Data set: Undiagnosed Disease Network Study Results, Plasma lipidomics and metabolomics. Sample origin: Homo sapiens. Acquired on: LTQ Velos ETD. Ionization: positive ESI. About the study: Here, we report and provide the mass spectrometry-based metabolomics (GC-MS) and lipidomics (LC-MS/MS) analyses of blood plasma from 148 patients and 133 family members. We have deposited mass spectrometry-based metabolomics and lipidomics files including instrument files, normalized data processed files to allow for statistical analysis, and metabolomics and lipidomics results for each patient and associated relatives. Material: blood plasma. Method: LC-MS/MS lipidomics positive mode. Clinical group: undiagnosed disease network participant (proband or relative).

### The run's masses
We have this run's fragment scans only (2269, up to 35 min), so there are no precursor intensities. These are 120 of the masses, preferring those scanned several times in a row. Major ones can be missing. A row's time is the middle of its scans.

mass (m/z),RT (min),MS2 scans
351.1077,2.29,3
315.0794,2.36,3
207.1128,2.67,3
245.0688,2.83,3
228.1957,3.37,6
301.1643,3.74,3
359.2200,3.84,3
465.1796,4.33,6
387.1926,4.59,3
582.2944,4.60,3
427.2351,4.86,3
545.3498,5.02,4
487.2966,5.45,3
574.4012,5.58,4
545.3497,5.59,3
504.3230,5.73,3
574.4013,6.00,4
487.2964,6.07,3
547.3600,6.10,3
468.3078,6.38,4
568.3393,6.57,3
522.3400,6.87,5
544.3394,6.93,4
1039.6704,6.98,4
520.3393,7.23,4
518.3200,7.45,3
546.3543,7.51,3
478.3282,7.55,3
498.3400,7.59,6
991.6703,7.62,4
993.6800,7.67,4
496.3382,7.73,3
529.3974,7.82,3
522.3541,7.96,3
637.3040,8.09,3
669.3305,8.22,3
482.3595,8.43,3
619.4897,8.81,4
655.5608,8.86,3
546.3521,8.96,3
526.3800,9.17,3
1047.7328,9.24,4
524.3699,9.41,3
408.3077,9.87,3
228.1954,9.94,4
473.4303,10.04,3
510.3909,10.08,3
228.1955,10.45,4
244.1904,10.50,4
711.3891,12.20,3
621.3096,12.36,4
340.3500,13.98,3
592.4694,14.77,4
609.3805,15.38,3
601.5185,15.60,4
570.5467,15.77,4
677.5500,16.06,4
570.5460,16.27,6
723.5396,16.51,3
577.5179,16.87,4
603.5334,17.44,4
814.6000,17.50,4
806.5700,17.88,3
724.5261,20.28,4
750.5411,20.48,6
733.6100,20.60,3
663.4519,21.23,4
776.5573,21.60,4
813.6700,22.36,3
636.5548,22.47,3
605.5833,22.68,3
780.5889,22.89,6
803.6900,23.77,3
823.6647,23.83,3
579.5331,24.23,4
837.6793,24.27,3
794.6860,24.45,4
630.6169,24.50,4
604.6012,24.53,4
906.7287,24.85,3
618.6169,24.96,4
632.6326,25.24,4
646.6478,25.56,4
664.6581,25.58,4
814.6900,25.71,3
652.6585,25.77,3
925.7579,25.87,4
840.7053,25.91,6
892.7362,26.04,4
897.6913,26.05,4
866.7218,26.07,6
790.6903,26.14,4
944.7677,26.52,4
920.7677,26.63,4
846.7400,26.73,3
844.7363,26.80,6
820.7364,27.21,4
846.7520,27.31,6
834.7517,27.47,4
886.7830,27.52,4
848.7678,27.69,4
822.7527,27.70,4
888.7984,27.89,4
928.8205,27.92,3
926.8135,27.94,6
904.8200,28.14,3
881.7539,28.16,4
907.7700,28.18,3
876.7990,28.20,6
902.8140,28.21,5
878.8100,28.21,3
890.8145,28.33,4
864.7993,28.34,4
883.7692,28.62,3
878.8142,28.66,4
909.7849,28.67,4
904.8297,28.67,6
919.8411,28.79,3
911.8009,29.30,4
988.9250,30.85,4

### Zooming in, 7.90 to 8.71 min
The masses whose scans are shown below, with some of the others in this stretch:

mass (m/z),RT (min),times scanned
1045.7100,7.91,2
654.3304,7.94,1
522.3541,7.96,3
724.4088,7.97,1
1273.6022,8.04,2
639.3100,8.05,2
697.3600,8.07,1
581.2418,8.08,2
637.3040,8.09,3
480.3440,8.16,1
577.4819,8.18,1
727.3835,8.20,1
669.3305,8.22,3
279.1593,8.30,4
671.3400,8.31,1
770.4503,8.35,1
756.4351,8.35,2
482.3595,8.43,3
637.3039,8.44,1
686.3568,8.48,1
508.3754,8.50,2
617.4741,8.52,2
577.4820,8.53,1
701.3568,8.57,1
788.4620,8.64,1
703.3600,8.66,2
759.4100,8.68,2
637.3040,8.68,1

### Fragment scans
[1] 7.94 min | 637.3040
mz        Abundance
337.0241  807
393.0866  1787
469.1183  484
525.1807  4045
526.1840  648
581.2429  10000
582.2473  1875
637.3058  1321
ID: Tentative composition C33H51O8P2+. Confidence 0.58.
Fragment ions: 337.0241 C11H15O8P2+ | 393.0866 C15H23O8P2+ | 469.1183 C21H27O8P2+ loss of C12H24 | 525.1807 C25H35O8P2+ loss of C8H16 | 581.2429 C29H43O8P2+ loss of C4H8 | 637.3058 precursor
Ranked candidates for C33H50O8P2 [M+H]+: 0.47 CC(C)(C)c1ccc(OP2(=O)OCC3(CO2)COP(=O)(Oc2ccc(C(C)(C)C)cc2C(C)(C)C)OC3)c(C(C)(C)C)c1 | 0.53 none of these

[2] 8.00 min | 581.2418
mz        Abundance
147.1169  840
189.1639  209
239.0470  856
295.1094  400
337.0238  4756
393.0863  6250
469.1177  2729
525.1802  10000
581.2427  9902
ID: Mass differences fit C4H8 to 525.1802. Low-mass fragments fit 147.1169 C11H15+. Candidate ion formulas, none certain: C29H43O8P2+, score 0.16.

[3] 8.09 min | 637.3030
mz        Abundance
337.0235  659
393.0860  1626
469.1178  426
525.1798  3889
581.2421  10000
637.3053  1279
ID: Tentative composition C33H51O8P2+. This ion alone may not settle the call. Confidence 0.70.
Fragment ions: 337.0235 C11H15O8P2+ | 393.0860 C15H23O8P2+ | 469.1178 C21H27O8P2+ loss of C12H24 | 525.1798 C25H35O8P2+ loss of C8H16 | 581.2421 C29H43O8P2+ loss of C4H8 | 637.3053 precursor

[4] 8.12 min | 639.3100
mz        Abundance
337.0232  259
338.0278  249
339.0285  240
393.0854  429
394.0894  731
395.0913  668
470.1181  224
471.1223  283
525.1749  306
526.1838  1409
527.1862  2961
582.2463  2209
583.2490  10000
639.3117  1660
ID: Mass differences fit C4H8 to 583.2490. Candidate ion formulas, none certain: C31H47N2O12+, score 0.10.

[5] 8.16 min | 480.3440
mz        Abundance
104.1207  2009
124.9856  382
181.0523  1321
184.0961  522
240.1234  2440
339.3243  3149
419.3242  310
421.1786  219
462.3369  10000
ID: Tentative composition C24H51NO6P+. A better scan would help confirm this.

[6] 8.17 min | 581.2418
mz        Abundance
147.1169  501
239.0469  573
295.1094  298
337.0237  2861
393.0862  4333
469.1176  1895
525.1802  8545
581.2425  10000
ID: Mass differences fit C4H8 to 525.1802. Low-mass fragments fit 147.1169 C11H15+. Candidate ion formulas, none certain: C29H43O8P2+, score 0.18.

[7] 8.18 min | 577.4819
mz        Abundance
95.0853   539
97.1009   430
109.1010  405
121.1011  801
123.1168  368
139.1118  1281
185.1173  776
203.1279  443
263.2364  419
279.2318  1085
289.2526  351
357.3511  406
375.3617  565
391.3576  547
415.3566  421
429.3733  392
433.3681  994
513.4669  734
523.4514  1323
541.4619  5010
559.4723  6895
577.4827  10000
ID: Ion formula C36H65O5+; adduct and structure open. Confidence 0.99.
Fragment ions: 95.0853 C7H11+ | 97.1009 C7H13+ | 109.1010 C8H13+ | 121.1011 C9H13+ | 123.1168 C9H15+ | 139.1118 C9H15O+ | 185.1173 C10H17O3+ | 203.1279 C10H19O4+ | 263.2364 C18H31O+ | 279.2318 C18H31O2+ | 289.2526 C20H33O+ | 357.3511 C26H45+ | 375.3617 C26H47O+ | 391.3576 C26H47O2+ loss of C10H18O3 | 415.3566 C28H47O2+ loss of C8H18O3 | 429.3733 C29H49O2+ loss of C7H16O3 | 433.3681 C28H49O3+ loss of C8H16O2 | 513.4669 C35H61O2+ loss of CH2O2 + H2O | 523.4514 C36H59O2+ loss of 3 H2O | 541.4619 C36H61O3+ loss of 2 H2O | 559.4723 C36H63O4+ loss of H2O | 577.4827 precursor

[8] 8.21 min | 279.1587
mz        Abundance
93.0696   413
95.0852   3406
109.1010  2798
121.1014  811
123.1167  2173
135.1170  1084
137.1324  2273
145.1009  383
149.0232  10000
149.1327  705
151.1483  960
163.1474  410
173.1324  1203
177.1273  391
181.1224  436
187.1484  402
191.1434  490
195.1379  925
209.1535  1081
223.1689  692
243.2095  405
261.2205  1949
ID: Ion C16H23O4+, likely [M+H]+ of C16H22O4; structure open. Confidence 0.73. Class: Benzene and substituted derivatives. A better scan would help confirm this.
Fragment ions: 93.0696 C7H9+ loss of C9H14O4 | 95.0852 C7H11+ loss of C9H12O4 | 109.1010 C8H13+ loss of C8H10O4 | 121.1014 C9H13+ loss of C7H10O4 | 123.1167 C9H15+ loss of C7H8O4 | 135.1170 C10H15+ loss of C6H8O4 | 137.1324 C10H17+ loss of C6H6O4 | 149.0232 C8H5O3+ loss of C8H18O | 149.1327 C11H17+ loss of C5H6O4 | 151.1483 C11H19+ loss of C5H4O4 | 163.1474 C12H19+ loss of C4H4O4 | 173.1324 C13H17+ loss of C3H6O4 | 181.1224 C11H17O2+ loss of C5H6O2 | 187.1484 C14H19+ loss of C2H4O4 | 191.1434 C13H19O+ loss of C3H4O3 | 195.1379 C12H19O2+ loss of C4H4O2 | 209.1535 C13H21O2+ loss of C3H2O2 | 223.1689 C14H23O2+ loss of C2O2
Ranked candidates for C16H22O4 [M+H]+: 0.24 Diisobutyl phthalate, CC(C)COC(=O)c1ccccc1C(=O)OCC(C)C | 0.06 Dibutyl phthalate, CCCCOC(=O)c1ccccc1C(=O)OCCCC | 0.06 Octyl hydrogen phthalate, CCCCCCCCOC(=O)c1ccccc1C(=O)O | 0.64 none of these

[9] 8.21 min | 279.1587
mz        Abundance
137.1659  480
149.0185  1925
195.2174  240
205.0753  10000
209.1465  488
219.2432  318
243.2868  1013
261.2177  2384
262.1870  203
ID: Ion formula C16H23O4+; adduct and structure open. A better scan would help confirm this. Some main peaks are unassigned, so the spectrum may be mixed.

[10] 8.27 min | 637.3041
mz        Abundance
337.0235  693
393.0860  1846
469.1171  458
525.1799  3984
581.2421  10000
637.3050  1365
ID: Tentative composition C33H51O8P2+. This ion alone may not settle the call. Confidence 0.65.
Fragment ions: 337.0235 C11H15O8P2+ | 393.0860 C15H23O8P2+ | 469.1171 C21H27O8P2+ loss of C12H24 | 525.1799 C25H35O8P2+ loss of C8H16 | 581.2421 C29H43O8P2+ loss of C4H8 | 637.3050 precursor

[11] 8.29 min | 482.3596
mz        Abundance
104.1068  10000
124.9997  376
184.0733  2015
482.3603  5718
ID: Likely the lipid LPC O-16:0 (C24H52NO6P, [M+H]+). Confidence 0.84.
Fragment ions: 104.1068 C5H14NO+ | 184.0733 C5H15NO4P+ | 482.3603 precursor

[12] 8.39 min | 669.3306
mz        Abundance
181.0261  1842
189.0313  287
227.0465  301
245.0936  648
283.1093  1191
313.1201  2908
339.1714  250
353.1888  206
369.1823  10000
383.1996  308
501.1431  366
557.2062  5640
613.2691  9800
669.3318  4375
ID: Mass differences fit C4H8 to 613.2691. Candidate ion formulas, none certain: C41H46N2NaO5+, score 0.09.

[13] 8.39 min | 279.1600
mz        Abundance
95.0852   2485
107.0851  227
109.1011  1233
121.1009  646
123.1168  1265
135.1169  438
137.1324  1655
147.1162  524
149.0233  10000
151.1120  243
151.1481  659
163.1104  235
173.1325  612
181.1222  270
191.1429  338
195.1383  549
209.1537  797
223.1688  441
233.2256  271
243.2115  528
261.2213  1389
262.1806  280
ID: Ion C16H23O4+, likely [M+H]+ of C16H22O4; structure open. Confidence 0.99. Class: Benzene and substituted derivatives.
Fragment ions: 95.0852 C7H11+ loss of C9H12O4 | 109.1011 C8H13+ loss of C8H10O4 | 121.1009 C9H13+ loss of C7H10O4 | 123.1168 C9H15+ loss of C7H8O4 | 135.1169 C10H15+ loss of C6H8O4 | 137.1324 C10H17+ loss of C6H6O4 | 147.1162 C11H15+ loss of C5H8O4 | 149.0233 C8H5O3+ loss of C8H18O | 151.1481 C11H19+ loss of C5H4O4 | 173.1325 C13H17+ loss of C3H6O4 | 195.1383 C12H19O2+ loss of C4H4O2 | 209.1537 C13H21O2+ loss of C3H2O2 | 223.1688 C14H23O2+ loss of C2O2

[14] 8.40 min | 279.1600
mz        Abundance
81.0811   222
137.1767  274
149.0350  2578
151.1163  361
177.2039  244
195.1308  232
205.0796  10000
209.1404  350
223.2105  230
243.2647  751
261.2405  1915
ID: Tentative composition C16H23O4+. Some main peaks are unassigned, so the spectrum may be mixed.

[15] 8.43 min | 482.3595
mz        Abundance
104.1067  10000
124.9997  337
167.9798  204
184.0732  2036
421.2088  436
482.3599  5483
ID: A weak lead: LPC O-16:0, C24H52NO6P, [M+H]+. A better scan would help confirm this. Confidence 0.64.
Fragment ions: 104.1067 C5H14NO+ | 184.0732 C5H15NO4P+ | 482.3599 precursor

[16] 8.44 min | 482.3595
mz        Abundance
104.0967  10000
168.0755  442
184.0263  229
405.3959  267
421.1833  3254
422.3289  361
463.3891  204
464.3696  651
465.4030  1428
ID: Ion formula C24H53NO6P+; adduct and structure open. A better scan would help confirm this. Some main peaks are unassigned, so the spectrum may be mixed.

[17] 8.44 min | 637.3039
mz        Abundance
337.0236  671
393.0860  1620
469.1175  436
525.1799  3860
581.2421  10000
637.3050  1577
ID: Mass differences fit C4H8 to 581.2421. Candidate ion formulas, none certain: C29H49O15+, score 0.70. The first would be C29H48O15 as [M+H]+. Under C29H49O15+: assigned product ions: 581.2421 C25H41O15+, 525.1799 C21H33O15+, 469.1175 C17H25O15+, 393.0860 C11H21O15+.

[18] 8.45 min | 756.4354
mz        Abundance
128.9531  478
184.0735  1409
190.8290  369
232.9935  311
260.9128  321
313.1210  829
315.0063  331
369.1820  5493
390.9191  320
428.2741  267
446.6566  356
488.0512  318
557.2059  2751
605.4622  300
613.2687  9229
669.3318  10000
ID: Candidate ion formulas, none certain: C39H68NO9P2+, score 0.16.

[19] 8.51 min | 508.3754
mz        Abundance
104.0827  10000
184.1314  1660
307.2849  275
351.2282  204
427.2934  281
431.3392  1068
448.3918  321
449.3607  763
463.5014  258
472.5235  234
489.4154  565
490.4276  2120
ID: Tentative composition C26H55NO6P+. Confidence 0.55.

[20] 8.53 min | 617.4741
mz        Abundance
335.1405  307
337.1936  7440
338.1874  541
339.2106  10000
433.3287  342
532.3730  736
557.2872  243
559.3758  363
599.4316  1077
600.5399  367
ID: Tentative composition C36H66NaO6+. A better scan would help confirm this.

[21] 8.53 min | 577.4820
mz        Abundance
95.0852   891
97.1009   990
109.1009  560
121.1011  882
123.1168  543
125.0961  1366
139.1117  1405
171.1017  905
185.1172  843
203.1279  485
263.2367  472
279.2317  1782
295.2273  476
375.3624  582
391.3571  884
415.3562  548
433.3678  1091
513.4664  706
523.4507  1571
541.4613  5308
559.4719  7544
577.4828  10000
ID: Ion formula C36H65O5+; adduct and structure open. Confidence 0.99.
Fragment ions: 95.0852 C7H11+ | 97.1009 C7H13+ | 109.1009 C8H13+ | 121.1011 C9H13+ | 123.1168 C9H15+ | 125.0961 C8H13O+ | 139.1117 C9H15O+ | 171.1017 C9H15O3+ | 185.1172 C10H17O3+ | 203.1279 C10H19O4+ | 263.2367 C18H31O+ | 279.2317 C18H31O2+ | 295.2273 C18H31O3+ | 375.3624 C26H47O+ | 391.3571 C26H47O2+ loss of C10H18O3 | 415.3562 C28H47O2+ loss of C8H18O3 | 433.3678 C28H49O3+ loss of C8H16O2 | 513.4664 C35H61O2+ loss of CH2O2 + H2O | 523.4507 C36H59O2+ loss of 3 H2O | 541.4613 C36H61O3+ loss of 2 H2O | 559.4719 C36H63O4+ loss of H2O | 577.4828 precursor

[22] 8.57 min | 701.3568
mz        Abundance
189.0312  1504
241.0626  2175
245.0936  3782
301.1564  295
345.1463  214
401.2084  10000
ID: Tentative composition C35H59O10P2+. Confidence 0.75.
Fragment ions: 189.0312 C7H10O4P+ | 241.0626 C11H14O4P+ | 245.0936 C11H18O4P+ | 401.2084 C20H34O6P+

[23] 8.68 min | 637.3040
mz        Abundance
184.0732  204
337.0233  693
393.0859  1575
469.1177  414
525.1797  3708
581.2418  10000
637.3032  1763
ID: Mass differences fit C4H8 to 581.2418. Candidate ion formulas, none certain: C28H46N4NaO11+, score 0.11.

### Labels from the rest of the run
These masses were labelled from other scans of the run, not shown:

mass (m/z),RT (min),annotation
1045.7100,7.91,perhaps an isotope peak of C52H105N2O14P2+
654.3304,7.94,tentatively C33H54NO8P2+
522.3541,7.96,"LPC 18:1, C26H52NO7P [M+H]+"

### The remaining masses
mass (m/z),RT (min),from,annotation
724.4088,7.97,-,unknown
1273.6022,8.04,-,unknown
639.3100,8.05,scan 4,unknown
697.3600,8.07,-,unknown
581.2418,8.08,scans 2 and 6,unknown
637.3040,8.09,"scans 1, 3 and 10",tentatively C33H51O8P2+
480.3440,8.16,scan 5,tentatively C24H51NO6P+
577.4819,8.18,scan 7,C36H65O5+
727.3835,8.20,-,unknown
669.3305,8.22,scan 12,unknown
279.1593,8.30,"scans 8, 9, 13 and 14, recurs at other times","probably C16H22O4 [M+H]+ (perhaps background, or a peak's tail)"
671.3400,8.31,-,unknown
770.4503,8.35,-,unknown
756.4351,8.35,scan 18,unknown
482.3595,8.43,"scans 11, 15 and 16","likely LPC O-16:0, C24H52NO6P [M+H]+"
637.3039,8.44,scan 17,unknown
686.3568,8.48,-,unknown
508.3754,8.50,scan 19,tentatively C26H55NO6P+
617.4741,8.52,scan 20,tentatively C36H66NaO6+
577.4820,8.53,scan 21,C36H65O5+
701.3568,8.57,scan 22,tentatively C35H59O10P2+
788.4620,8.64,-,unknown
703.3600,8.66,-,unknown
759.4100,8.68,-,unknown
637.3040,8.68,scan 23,unknown